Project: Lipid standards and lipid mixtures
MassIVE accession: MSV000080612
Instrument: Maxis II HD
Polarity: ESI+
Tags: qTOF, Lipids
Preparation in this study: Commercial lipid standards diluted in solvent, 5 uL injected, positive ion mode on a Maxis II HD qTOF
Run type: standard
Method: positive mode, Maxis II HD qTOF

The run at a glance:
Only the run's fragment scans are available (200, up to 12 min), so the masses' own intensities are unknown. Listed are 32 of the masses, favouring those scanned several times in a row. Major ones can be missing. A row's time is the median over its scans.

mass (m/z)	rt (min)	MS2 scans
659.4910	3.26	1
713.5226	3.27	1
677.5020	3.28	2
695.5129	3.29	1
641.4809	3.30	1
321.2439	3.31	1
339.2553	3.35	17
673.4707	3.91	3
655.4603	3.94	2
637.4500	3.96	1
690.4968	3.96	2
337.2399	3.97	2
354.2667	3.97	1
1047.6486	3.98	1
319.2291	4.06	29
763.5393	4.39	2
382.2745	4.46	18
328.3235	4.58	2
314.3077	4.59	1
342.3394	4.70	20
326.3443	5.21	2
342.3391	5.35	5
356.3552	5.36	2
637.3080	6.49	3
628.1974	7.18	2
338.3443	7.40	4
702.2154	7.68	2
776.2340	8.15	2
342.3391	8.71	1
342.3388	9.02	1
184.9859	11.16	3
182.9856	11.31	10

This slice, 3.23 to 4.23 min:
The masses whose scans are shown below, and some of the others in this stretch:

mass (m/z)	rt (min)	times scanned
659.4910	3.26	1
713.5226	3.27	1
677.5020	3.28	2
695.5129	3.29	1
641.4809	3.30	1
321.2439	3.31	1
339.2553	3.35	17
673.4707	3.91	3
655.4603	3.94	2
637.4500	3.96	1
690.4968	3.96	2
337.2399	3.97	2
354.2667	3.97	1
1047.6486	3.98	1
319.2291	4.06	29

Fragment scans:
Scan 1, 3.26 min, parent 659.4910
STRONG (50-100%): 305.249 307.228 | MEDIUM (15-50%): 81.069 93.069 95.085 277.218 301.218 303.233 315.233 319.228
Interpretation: Ion formula probably C40H67O7+. This ion alone may not settle the call.
Peak formulas, by exact mass:
81.069: C6H9+
93.069: C7H9+
95.085: C7H11+
277.218: C18H29O2+
301.218: C20H29O2+
303.233: C20H31O2+
305.249: C20H33O2+
307.228: C19H31O3+
315.233: C21H31O2+
319.228: C20H31O3+

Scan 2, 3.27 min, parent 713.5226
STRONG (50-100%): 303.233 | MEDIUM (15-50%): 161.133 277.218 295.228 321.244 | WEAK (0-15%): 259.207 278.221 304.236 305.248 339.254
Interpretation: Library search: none. No confident formula. Small ions: 161.133 C12H17+.

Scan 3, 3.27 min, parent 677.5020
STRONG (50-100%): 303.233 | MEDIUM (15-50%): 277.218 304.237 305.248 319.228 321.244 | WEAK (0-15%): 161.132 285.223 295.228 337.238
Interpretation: Ion formula probably C40H69O8+.
Peak formulas, by exact mass:
161.132: C12H17+
277.218: C18H29O2+
285.223: C20H29O+
295.228: C18H31O3+
303.233: C20H31O2+
305.248: C20H33O2+
319.228: C20H31O3+
321.244: C20H33O3+
337.238: C20H33O4+

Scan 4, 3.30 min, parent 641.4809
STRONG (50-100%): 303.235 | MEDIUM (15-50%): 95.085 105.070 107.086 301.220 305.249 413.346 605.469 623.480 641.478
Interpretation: Ion formula probably C40H65O6+.
Peak formulas, by exact mass:
95.085: C7H11+
105.070: C8H9+
107.086: C8H11+
303.235: C20H31O2+
305.249: C20H33O2+
641.478: precursor

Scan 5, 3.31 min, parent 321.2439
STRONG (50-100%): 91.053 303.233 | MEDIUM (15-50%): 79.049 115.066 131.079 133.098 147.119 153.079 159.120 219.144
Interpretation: Ion formula C20H33O3+; adduct and structure open. Some main peaks are unassigned, so the spectrum may be mixed.

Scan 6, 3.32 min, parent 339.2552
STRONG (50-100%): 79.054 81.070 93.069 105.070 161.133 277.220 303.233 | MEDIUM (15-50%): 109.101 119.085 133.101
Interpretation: Ion formula C20H35O4+; adduct and structure open.
Peak formulas, by exact mass:
79.054: C6H7+
81.070: C6H9+
93.069: C7H9+
105.070: C8H9+
109.101: C8H13+
119.085: C9H11+
133.101: C10H13+
161.133: C12H17+ (C8H18O4 lost)
303.233: C20H31O2+ (2 H2O lost)
Structure candidates, most likely first:
PGF1alpha (LMFA03010137), CCCCCC(O)C=CC1C(O)CC(O)C1CCCCCCC(=O)O as [M+H-H2O]+ 7%
CCCCCC1=CCC2C(CC(O)C2CCCCCCC(=O)O)O1 as [M+H]+ 3%
other 90%

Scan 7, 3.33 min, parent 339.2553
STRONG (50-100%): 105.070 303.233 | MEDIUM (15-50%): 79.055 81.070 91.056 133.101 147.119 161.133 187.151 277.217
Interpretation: Ion formula C20H35O4+; adduct and structure open.
Peak formulas, by exact mass:
79.055: C6H7+
81.070: C6H9+
91.056: C7H7+
105.070: C8H9+
133.101: C10H13+
161.133: C12H17+ (C8H18O4 lost)
277.217: C18H29O2+ (C2H6O2 lost)
303.233: C20H31O2+ (2 H2O lost)
Structure candidates, most likely first:
PGF1alpha (LMFA03010137), CCCCCC(O)C=CC1C(O)CC(O)C1CCCCCCC(=O)O as [M+H-H2O]+ 7%
CCCCCC1=CCC2C(CC(O)C2CCCCCCC(=O)O)O1 as [M+H]+ 3%
other 90%

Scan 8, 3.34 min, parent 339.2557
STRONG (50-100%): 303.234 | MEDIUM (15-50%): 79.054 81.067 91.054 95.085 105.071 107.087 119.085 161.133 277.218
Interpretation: Ion formula C20H35O4+; adduct and structure open.
Peak formulas, by exact mass:
79.054: C6H7+
91.054: C7H7+
95.085: C7H11+
105.071: C8H9+
119.085: C9H11+
161.133: C12H17+ (C8H18O4 lost)
277.218: C18H29O2+ (C2H6O2 lost)
303.234: C20H31O2+ (2 H2O lost)

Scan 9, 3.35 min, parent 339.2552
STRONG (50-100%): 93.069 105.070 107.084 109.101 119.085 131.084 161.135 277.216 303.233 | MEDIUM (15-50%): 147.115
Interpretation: Ion formula C20H35O4+; adduct and structure open.
Peak formulas, by exact mass:
93.069: C7H9+
105.070: C8H9+
107.084: C8H11+
109.101: C8H13+
119.085: C9H11+
277.216: C18H29O2+ (C2H6O2 lost)
303.233: C20H31O2+ (2 H2O lost)
Structure candidates, most likely first:
11-Deoxy-PGE1, CCCCCC(O)C=CC1CCC(=O)C1CCCCCCC(=O)O as [M+H]+ 21%
CCCCCC=CCC1C(O)CC(O)C1CC=CCCCC(=O)O as [M+H]+ 14%
PGF1alpha (LMFA03010137), CCCCCC(O)C=CC1C(O)CC(O)C1CCCCCCC(=O)O as [M+H-H2O]+ 9%
CCCCCC(O)C=CC1C(O)CC(=O)C1CCCCCCC=O as [M+H]+ 6%
other 50%

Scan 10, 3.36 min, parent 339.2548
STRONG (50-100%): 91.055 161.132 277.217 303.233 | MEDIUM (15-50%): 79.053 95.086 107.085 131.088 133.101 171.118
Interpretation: Ion formula C20H35O4+; adduct and structure open.
Peak formulas, by exact mass:
79.053: C6H7+
91.055: C7H7+
95.086: C7H11+
107.085: C8H11+
133.101: C10H13+
161.132: C12H17+ (C8H18O4 lost)
171.118: C13H15+
277.217: C18H29O2+ (C2H6O2 lost)
303.233: C20H31O2+ (2 H2O lost)

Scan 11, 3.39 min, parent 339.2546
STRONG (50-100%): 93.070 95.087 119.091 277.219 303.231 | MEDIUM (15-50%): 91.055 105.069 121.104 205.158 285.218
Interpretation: Ion formula C20H35O4+; adduct and structure open. Some main peaks are unassigned, so the spectrum may be mixed.

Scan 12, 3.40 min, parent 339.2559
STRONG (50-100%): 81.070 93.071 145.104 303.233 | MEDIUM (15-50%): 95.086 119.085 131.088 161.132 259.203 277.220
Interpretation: Ion formula C20H35O4+; adduct and structure open.
Peak formulas, by exact mass:
81.070: C6H9+
93.071: C7H9+
95.086: C7H11+
119.085: C9H11+
161.132: C12H17+ (C8H18O4 lost)
303.233: C20H31O2+ (2 H2O lost)

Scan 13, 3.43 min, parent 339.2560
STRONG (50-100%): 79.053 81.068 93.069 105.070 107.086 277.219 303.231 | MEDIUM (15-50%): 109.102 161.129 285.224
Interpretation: Ion formula C20H35O4+; adduct and structure open.
Peak formulas, by exact mass:
79.053: C6H7+
93.069: C7H9+
105.070: C8H9+
107.086: C8H11+
109.102: C8H13+
277.219: C18H29O2+ (C2H6O2 lost)
285.224: C20H29O+ (3 H2O lost)
303.231: C20H31O2+ (2 H2O lost)
Structure candidates, most likely first:
PGF1alpha (LMFA03010137), CCCCCC(O)C=CC1C(O)CC(O)C1CCCCCCC(=O)O as [M+H-H2O]+ 16%
11-Deoxy-PGE1, CCCCCC(O)C=CC1CCC(=O)C1CCCCCCC(=O)O as [M+H]+ 12%
CCCCCC(O)C=CC1C(O)CC(=O)C1CCCCCCC=O as [M+H]+ 7%
6-[2-(3-hydroxynon-1-enyl)-5-oxocyclopentyl]hexanoic acid, CCCCCCC(O)C=CC1CCC(=O)C1CCCCCC(=O)O as [M+H]+ 5%
other 60%

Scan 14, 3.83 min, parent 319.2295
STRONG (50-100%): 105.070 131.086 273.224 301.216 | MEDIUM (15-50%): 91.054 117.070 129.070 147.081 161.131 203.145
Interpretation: Ion formula C20H31O3+; adduct and structure open.
Peak formulas, by exact mass:
91.054: C7H7+
105.070: C8H9+
117.070: C9H9+
129.070: C10H9+ (C10H22O3 lost)
131.086: C10H11+ (C10H20O3 lost)
147.081: C10H11O+ (C10H20O2 lost)
273.224: C19H29O+ (CH2O2 lost)
301.216: C20H29O2+ (H2O lost)

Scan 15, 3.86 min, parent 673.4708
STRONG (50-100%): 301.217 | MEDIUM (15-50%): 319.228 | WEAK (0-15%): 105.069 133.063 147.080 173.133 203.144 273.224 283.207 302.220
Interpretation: Ion formula C40H65O8+; adduct and structure open.
Peak formulas, by exact mass:
173.133: C13H17+
203.144: C14H19O+
273.224: C19H29O+
283.207: C20H27O+
301.217: C20H29O2+
319.228: C20H31O3+

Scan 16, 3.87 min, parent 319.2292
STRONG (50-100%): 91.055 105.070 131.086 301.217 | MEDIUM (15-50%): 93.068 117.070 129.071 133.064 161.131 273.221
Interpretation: Ion formula C20H31O3+; adduct and structure open.
Peak formulas, by exact mass:
91.055: C7H7+
105.070: C8H9+
117.070: C9H9+
129.071: C10H9+ (C10H22O3 lost)
131.086: C10H11+ (C10H20O3 lost)
133.064: C9H9O+ (C11H22O2 lost)
273.221: C19H29O+ (CH2O2 lost)
301.217: C20H29O2+ (H2O lost)

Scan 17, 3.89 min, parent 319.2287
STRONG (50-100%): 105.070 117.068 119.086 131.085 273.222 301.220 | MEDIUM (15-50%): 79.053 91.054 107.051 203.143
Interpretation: Ion formula C20H31O3+; adduct and structure open.
Peak formulas, by exact mass:
79.053: C6H7+
91.054: C7H7+
105.070: C8H9+
119.086: C9H11+
131.085: C10H11+ (C10H20O3 lost)
203.143: C14H19O+ (C6H12O2 lost)
273.222: C19H29O+ (CH2O2 lost)
Structure candidates for C20H32O4 [M+H-H2O]+, most likely first:
Prostaglandin A1, CCCCCC(O)C=CC1C=CC(=O)C1CCCCCCC(=O)O 28%
CCCCCC(O)C=CC1=C(CCCCCCC(=O)O)CCC1=O 12%
CCCCCC1=C(C=CC(O)CCCCCCC(=O)O)C(=O)CC1 11%
CCCCCC(O)C=CC1CC(=O)C=C1CCCCCCC(=O)O 6%
CCCCC=CC=CC1C(O)CC(=O)C1CCCCCCC(=O)O 5%
other 38%

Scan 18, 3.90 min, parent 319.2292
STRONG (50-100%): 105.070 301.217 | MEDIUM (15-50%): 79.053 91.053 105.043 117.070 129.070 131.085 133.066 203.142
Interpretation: Ion formula C20H31O3+; adduct and structure open.
Peak formulas, by exact mass:
79.053: C6H7+
91.053: C7H7+
105.070: C8H9+
117.070: C9H9+
129.070: C10H9+ (C10H22O3 lost)
131.085: C10H11+ (C10H20O3 lost)
133.066: C9H9O+ (C11H22O2 lost)
203.142: C14H19O+ (C6H12O2 lost)
301.217: C20H29O2+ (H2O lost)

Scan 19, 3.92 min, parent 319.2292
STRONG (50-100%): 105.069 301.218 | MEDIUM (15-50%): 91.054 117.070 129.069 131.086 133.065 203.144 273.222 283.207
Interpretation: Ion formula C20H31O3+; adduct and structure open.
Peak formulas, by exact mass:
91.054: C7H7+
105.069: C8H9+
117.070: C9H9+
129.069: C10H9+ (C10H22O3 lost)
131.086: C10H11+ (C10H20O3 lost)
133.065: C9H9O+ (C11H22O2 lost)
203.144: C14H19O+ (C6H12O2 lost)
273.222: C19H29O+ (CH2O2 lost)
283.207: C20H27O+ (2 H2O lost)
301.218: C20H29O2+ (H2O lost)

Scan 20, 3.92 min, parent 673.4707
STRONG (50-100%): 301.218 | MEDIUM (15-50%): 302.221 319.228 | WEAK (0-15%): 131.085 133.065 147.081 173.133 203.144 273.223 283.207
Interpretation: Ion formula C40H65O8+; adduct and structure open.
Peak formulas, by exact mass:
131.085: C10H11+
133.065: C9H9O+
147.081: C10H11O+
173.133: C13H17+
203.144: C14H19O+
273.223: C19H29O+
283.207: C20H27O+
301.218: C20H29O2+
319.228: C20H31O3+

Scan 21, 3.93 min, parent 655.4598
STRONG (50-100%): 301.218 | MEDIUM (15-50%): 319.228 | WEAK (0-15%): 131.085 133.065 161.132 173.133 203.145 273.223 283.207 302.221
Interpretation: Ion formula probably C40H63O7+. This ion alone may not settle the call.
Peak formulas, by exact mass:
131.085: C10H11+
133.065: C9H9O+
161.132: C12H17+
173.133: C13H17+
203.145: C14H19O+
273.223: C19H29O+
283.207: C20H27O+
301.218: C20H29O2+
319.228: C20H31O3+

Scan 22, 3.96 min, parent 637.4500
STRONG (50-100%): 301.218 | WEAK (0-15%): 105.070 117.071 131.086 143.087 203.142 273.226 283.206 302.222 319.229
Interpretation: Ion formula probably C40H61O6+.
Peak formulas, by exact mass:
105.070: C8H9+
117.071: C9H9+
131.086: C10H11+
203.142: C14H19O+
283.206: C20H27O+
301.218: C20H29O2+
319.229: C20H31O3+

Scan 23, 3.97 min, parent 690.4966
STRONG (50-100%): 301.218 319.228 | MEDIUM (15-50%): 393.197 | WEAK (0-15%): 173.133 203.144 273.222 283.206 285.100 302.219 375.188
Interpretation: [2M+NH4]+ of C20H32O4; best candidate, uncertain: Prostaglandin A1, CCCCCC(O)C=CC1C=CC(=O)C1CCCCCCC(=O)O. This ion alone may not settle the call.
Peak formulas, by exact mass:
173.133: C13H17+
203.144: C14H19O+
273.222: C19H29O+
283.206: C20H27O+
301.218: C20H29O2+
319.228: C20H31O3+

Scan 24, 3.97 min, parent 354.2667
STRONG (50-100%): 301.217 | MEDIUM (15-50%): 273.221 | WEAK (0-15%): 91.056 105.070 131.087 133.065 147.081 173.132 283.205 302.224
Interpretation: Appears at about the same time as scan 23, and the two masses fit one molecule, C20H32O4, as [2M+NH4]+ there and [M+NH4]+ here. [M+NH4]+ of C20H32O4, probably Prostaglandin A1, CCCCCC(O)C=CC1C=CC(=O)C1CCCCCCC(=O)O.
Peak formulas, by exact mass:
91.056: C7H7+
105.070: C8H9+
131.087: C10H11+
133.065: C9H9O+
147.081: C10H11O+
173.132: C13H17+
273.221: C19H29O+
283.205: C20H27O+
301.217: C20H29O2+ (2 H2O + NH3 lost)
Structure candidates for C20H32O4 [M+NH4]+, most likely first:
Prostaglandin A1, CCCCCC(O)C=CC1C=CC(=O)C1CCCCCCC(=O)O 75%
Bicyclo Prostaglandin E1, CCCCC1C(=O)CCC2C(CCCCCCC(=O)O)C(=O)CC12 14%
other 11%

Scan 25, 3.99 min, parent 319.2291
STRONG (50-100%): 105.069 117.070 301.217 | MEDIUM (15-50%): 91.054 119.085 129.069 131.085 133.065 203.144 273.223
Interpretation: Ion formula C20H31O3+; adduct and structure open.
Peak formulas, by exact mass:
91.054: C7H7+
105.069: C8H9+
117.070: C9H9+
119.085: C9H11+
129.069: C10H9+ (C10H22O3 lost)
131.085: C10H11+ (C10H20O3 lost)
133.065: C9H9O+ (C11H22O2 lost)
203.144: C14H19O+ (C6H12O2 lost)
273.223: C19H29O+ (CH2O2 lost)
301.217: C20H29O2+ (H2O lost)

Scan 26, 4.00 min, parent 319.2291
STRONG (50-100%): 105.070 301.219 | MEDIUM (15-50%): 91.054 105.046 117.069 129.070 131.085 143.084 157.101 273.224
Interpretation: Ion formula C20H31O3+; adduct and structure open.
Peak formulas, by exact mass:
91.054: C7H7+
105.070: C8H9+
117.069: C9H9+
129.070: C10H9+ (C10H22O3 lost)
131.085: C10H11+ (C10H20O3 lost)
157.101: C12H13+ (C8H18O3 lost)
273.224: C19H29O+ (CH2O2 lost)
301.219: C20H29O2+ (H2O lost)

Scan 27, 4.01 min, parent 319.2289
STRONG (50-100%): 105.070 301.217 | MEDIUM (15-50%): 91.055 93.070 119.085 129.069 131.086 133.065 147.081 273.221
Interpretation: Ion formula C20H31O3+; adduct and structure open. Likely class: Fatty Acyls.
Peak formulas, by exact mass:
91.055: C7H7+
93.070: C7H9+
105.070: C8H9+
119.085: C9H11+
129.069: C10H9+ (C10H22O3 lost)
131.086: C10H11+ (C10H20O3 lost)
133.065: C9H9O+ (C11H22O2 lost)
147.081: C10H11O+ (C10H20O2 lost)
273.221: C19H29O+ (CH2O2 lost)
301.217: C20H29O2+ (H2O lost)

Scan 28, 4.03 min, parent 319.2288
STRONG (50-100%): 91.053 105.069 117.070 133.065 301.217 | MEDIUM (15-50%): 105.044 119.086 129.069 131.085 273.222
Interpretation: Ion formula C20H31O3+; adduct and structure open.
Peak formulas, by exact mass:
91.053: C7H7+
105.069: C8H9+
117.070: C9H9+
119.086: C9H11+
129.069: C10H9+ (C10H22O3 lost)
131.085: C10H11+ (C10H20O3 lost)
133.065: C9H9O+ (C11H22O2 lost)
273.222: C19H29O+ (CH2O2 lost)
301.217: C20H29O2+ (H2O lost)

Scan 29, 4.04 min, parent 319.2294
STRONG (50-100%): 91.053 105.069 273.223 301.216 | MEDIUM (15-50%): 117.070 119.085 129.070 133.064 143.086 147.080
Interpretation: Ion formula C20H31O3+; adduct and structure open.
Peak formulas, by exact mass:
91.053: C7H7+
105.069: C8H9+
117.070: C9H9+
119.085: C9H11+
129.070: C10H9+ (C10H22O3 lost)
133.064: C9H9O+ (C11H22O2 lost)
143.086: C11H11+ (C9H20O3 lost)
147.080: C10H11O+ (C10H20O2 lost)
273.223: C19H29O+ (CH2O2 lost)
301.216: C20H29O2+ (H2O lost)

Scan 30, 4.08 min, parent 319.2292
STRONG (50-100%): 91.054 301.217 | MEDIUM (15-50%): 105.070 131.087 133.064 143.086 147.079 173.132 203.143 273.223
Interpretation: Ion formula C20H31O3+; adduct and structure open.
Peak formulas, by exact mass:
91.054: C7H7+
105.070: C8H9+
131.087: C10H11+ (C10H20O3 lost)
133.064: C9H9O+ (C11H22O2 lost)
143.086: C11H11+ (C9H20O3 lost)
147.079: C10H11O+ (C10H20O2 lost)
173.132: C13H17+ (C7H14O3 lost)
203.143: C14H19O+ (C6H12O2 lost)
273.223: C19H29O+ (CH2O2 lost)
301.217: C20H29O2+ (H2O lost)

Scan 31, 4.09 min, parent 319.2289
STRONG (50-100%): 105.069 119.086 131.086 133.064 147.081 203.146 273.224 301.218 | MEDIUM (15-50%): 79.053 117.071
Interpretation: Ion formula C20H31O3+; adduct and structure open.
Peak formulas, by exact mass:
105.069: C8H9+
117.071: C9H9+
119.086: C9H11+
131.086: C10H11+ (C10H20O3 lost)
133.064: C9H9O+ (C11H22O2 lost)
147.081: C10H11O+ (C10H20O2 lost)
273.224: C19H29O+ (CH2O2 lost)
301.218: C20H29O2+ (H2O lost)

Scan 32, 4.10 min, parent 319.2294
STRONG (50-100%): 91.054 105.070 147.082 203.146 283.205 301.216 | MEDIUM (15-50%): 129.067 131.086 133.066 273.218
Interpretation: Ion formula C20H31O3+; adduct and structure open.
Peak formulas, by exact mass:
91.054: C7H7+
105.070: C8H9+
131.086: C10H11+ (C10H20O3 lost)
133.066: C9H9O+ (C11H22O2 lost)
147.082: C10H11O+ (C10H20O2 lost)
283.205: C20H27O+ (2 H2O lost)
301.216: C20H29O2+ (H2O lost)

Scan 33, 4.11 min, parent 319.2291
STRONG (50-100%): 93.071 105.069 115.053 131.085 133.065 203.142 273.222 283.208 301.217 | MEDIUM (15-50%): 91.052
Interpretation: Ion formula C20H31O3+; adduct and structure open.
Peak formulas, by exact mass:
93.071: C7H9+
105.069: C8H9+
115.053: C9H7+
131.085: C10H11+ (C10H20O3 lost)
133.065: C9H9O+ (C11H22O2 lost)
203.142: C14H19O+ (C6H12O2 lost)
273.222: C19H29O+ (CH2O2 lost)
283.208: C20H27O+ (2 H2O lost)
301.217: C20H29O2+ (H2O lost)

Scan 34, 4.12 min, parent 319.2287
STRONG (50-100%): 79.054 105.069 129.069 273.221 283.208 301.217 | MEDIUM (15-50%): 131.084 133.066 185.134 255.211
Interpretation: Ion formula C20H31O3+; adduct and structure open.
Peak formulas, by exact mass:
79.054: C6H7+
105.069: C8H9+
129.069: C10H9+ (C10H22O3 lost)
133.066: C9H9O+ (C11H22O2 lost)
185.134: C14H17+ (C6H14O3 lost)
255.211: C19H27+ (CH2O2 + H2O lost)
273.221: C19H29O+ (CH2O2 lost)
283.208: C20H27O+ (2 H2O lost)
301.217: C20H29O2+ (H2O lost)

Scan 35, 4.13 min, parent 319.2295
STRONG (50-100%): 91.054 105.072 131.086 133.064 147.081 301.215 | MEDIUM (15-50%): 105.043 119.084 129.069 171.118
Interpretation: Ion formula C20H31O3+; adduct and structure open.
Peak formulas, by exact mass:
91.054: C7H7+
129.069: C10H9+ (C10H22O3 lost)
131.086: C10H11+ (C10H20O3 lost)
133.064: C9H9O+ (C11H22O2 lost)
147.081: C10H11O+ (C10H20O2 lost)
171.118: C13H15+ (C7H16O3 lost)
301.215: C20H29O2+ (H2O lost)

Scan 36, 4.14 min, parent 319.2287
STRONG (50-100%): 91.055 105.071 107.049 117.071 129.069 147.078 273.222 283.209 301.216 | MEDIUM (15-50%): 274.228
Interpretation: Ion formula C20H31O3+; adduct and structure open.
Peak formulas, by exact mass:
91.055: C7H7+
105.071: C8H9+
107.049: C7H7O+
117.071: C9H9+
129.069: C10H9+ (C10H22O3 lost)
273.222: C19H29O+ (CH2O2 lost)
283.209: C20H27O+ (2 H2O lost)
301.216: C20H29O2+ (H2O lost)

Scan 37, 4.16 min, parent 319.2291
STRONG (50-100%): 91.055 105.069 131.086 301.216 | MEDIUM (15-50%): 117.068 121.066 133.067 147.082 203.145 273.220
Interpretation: Ion formula C20H31O3+; adduct and structure open.
Peak formulas, by exact mass:
91.055: C7H7+
105.069: C8H9+
121.066: C8H9O+ (C12H22O2 lost)
131.086: C10H11+ (C10H20O3 lost)
147.082: C10H11O+ (C10H20O2 lost)
203.145: C14H19O+ (C6H12O2 lost)
273.220: C19H29O+ (CH2O2 lost)
301.216: C20H29O2+ (H2O lost)

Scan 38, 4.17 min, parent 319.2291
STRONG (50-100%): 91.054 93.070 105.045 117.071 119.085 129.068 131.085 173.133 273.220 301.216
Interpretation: Ion formula C20H31O3+; adduct and structure open.
Peak formulas, by exact mass:
91.054: C7H7+
93.070: C7H9+
117.071: C9H9+
119.085: C9H11+
131.085: C10H11+ (C10H20O3 lost)
173.133: C13H17+ (C7H14O3 lost)
273.220: C19H29O+ (CH2O2 lost)
301.216: C20H29O2+ (H2O lost)

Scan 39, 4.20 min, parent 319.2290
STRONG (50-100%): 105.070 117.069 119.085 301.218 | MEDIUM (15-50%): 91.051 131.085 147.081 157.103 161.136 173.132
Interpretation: Ion formula C20H31O3+; adduct and structure open.
Peak formulas, by exact mass:
105.070: C8H9+
117.069: C9H9+
119.085: C9H11+
131.085: C10H11+ (C10H20O3 lost)
147.081: C10H11O+ (C10H20O2 lost)
173.132: C13H17+ (C7H14O3 lost)
301.218: C20H29O2+ (H2O lost)

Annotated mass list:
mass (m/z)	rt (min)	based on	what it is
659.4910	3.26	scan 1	tentatively C40H67O7+
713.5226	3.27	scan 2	unlabelled
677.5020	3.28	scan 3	tentatively C40H69O8+
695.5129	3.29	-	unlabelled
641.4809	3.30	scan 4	tentatively C40H65O6+
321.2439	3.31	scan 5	probably C20H33O3+ (the spectrum may be mixed)
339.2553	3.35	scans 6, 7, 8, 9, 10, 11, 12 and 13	C20H35O4+
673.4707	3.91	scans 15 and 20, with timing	probably [2M+H]+ of the molecule that gives 354.2667 (likely Prostaglandin A1)
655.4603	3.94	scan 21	tentatively C40H63O7+
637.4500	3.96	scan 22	tentatively C40H61O6+
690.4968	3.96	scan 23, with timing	probably [2M+NH4]+ of the molecule that gives 354.2667 (likely Prostaglandin A1)
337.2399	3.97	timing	probably [M+H]+ of the molecule that gives 354.2667 (likely Prostaglandin A1)
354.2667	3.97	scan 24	likely Prostaglandin A1, C20H32O4 [M+NH4]+
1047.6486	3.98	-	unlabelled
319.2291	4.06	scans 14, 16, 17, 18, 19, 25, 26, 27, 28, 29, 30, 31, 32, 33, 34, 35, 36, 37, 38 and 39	C20H31O3+

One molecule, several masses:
- At 3.97 min, 4 masses probably come from one molecule, likely Prostaglandin A1 (C20H32O4): 354.2667 [M+NH4]+, 337.2399 [M+H]+, 673.4707 [2M+H]+ and 690.4968 [2M+NH4]+.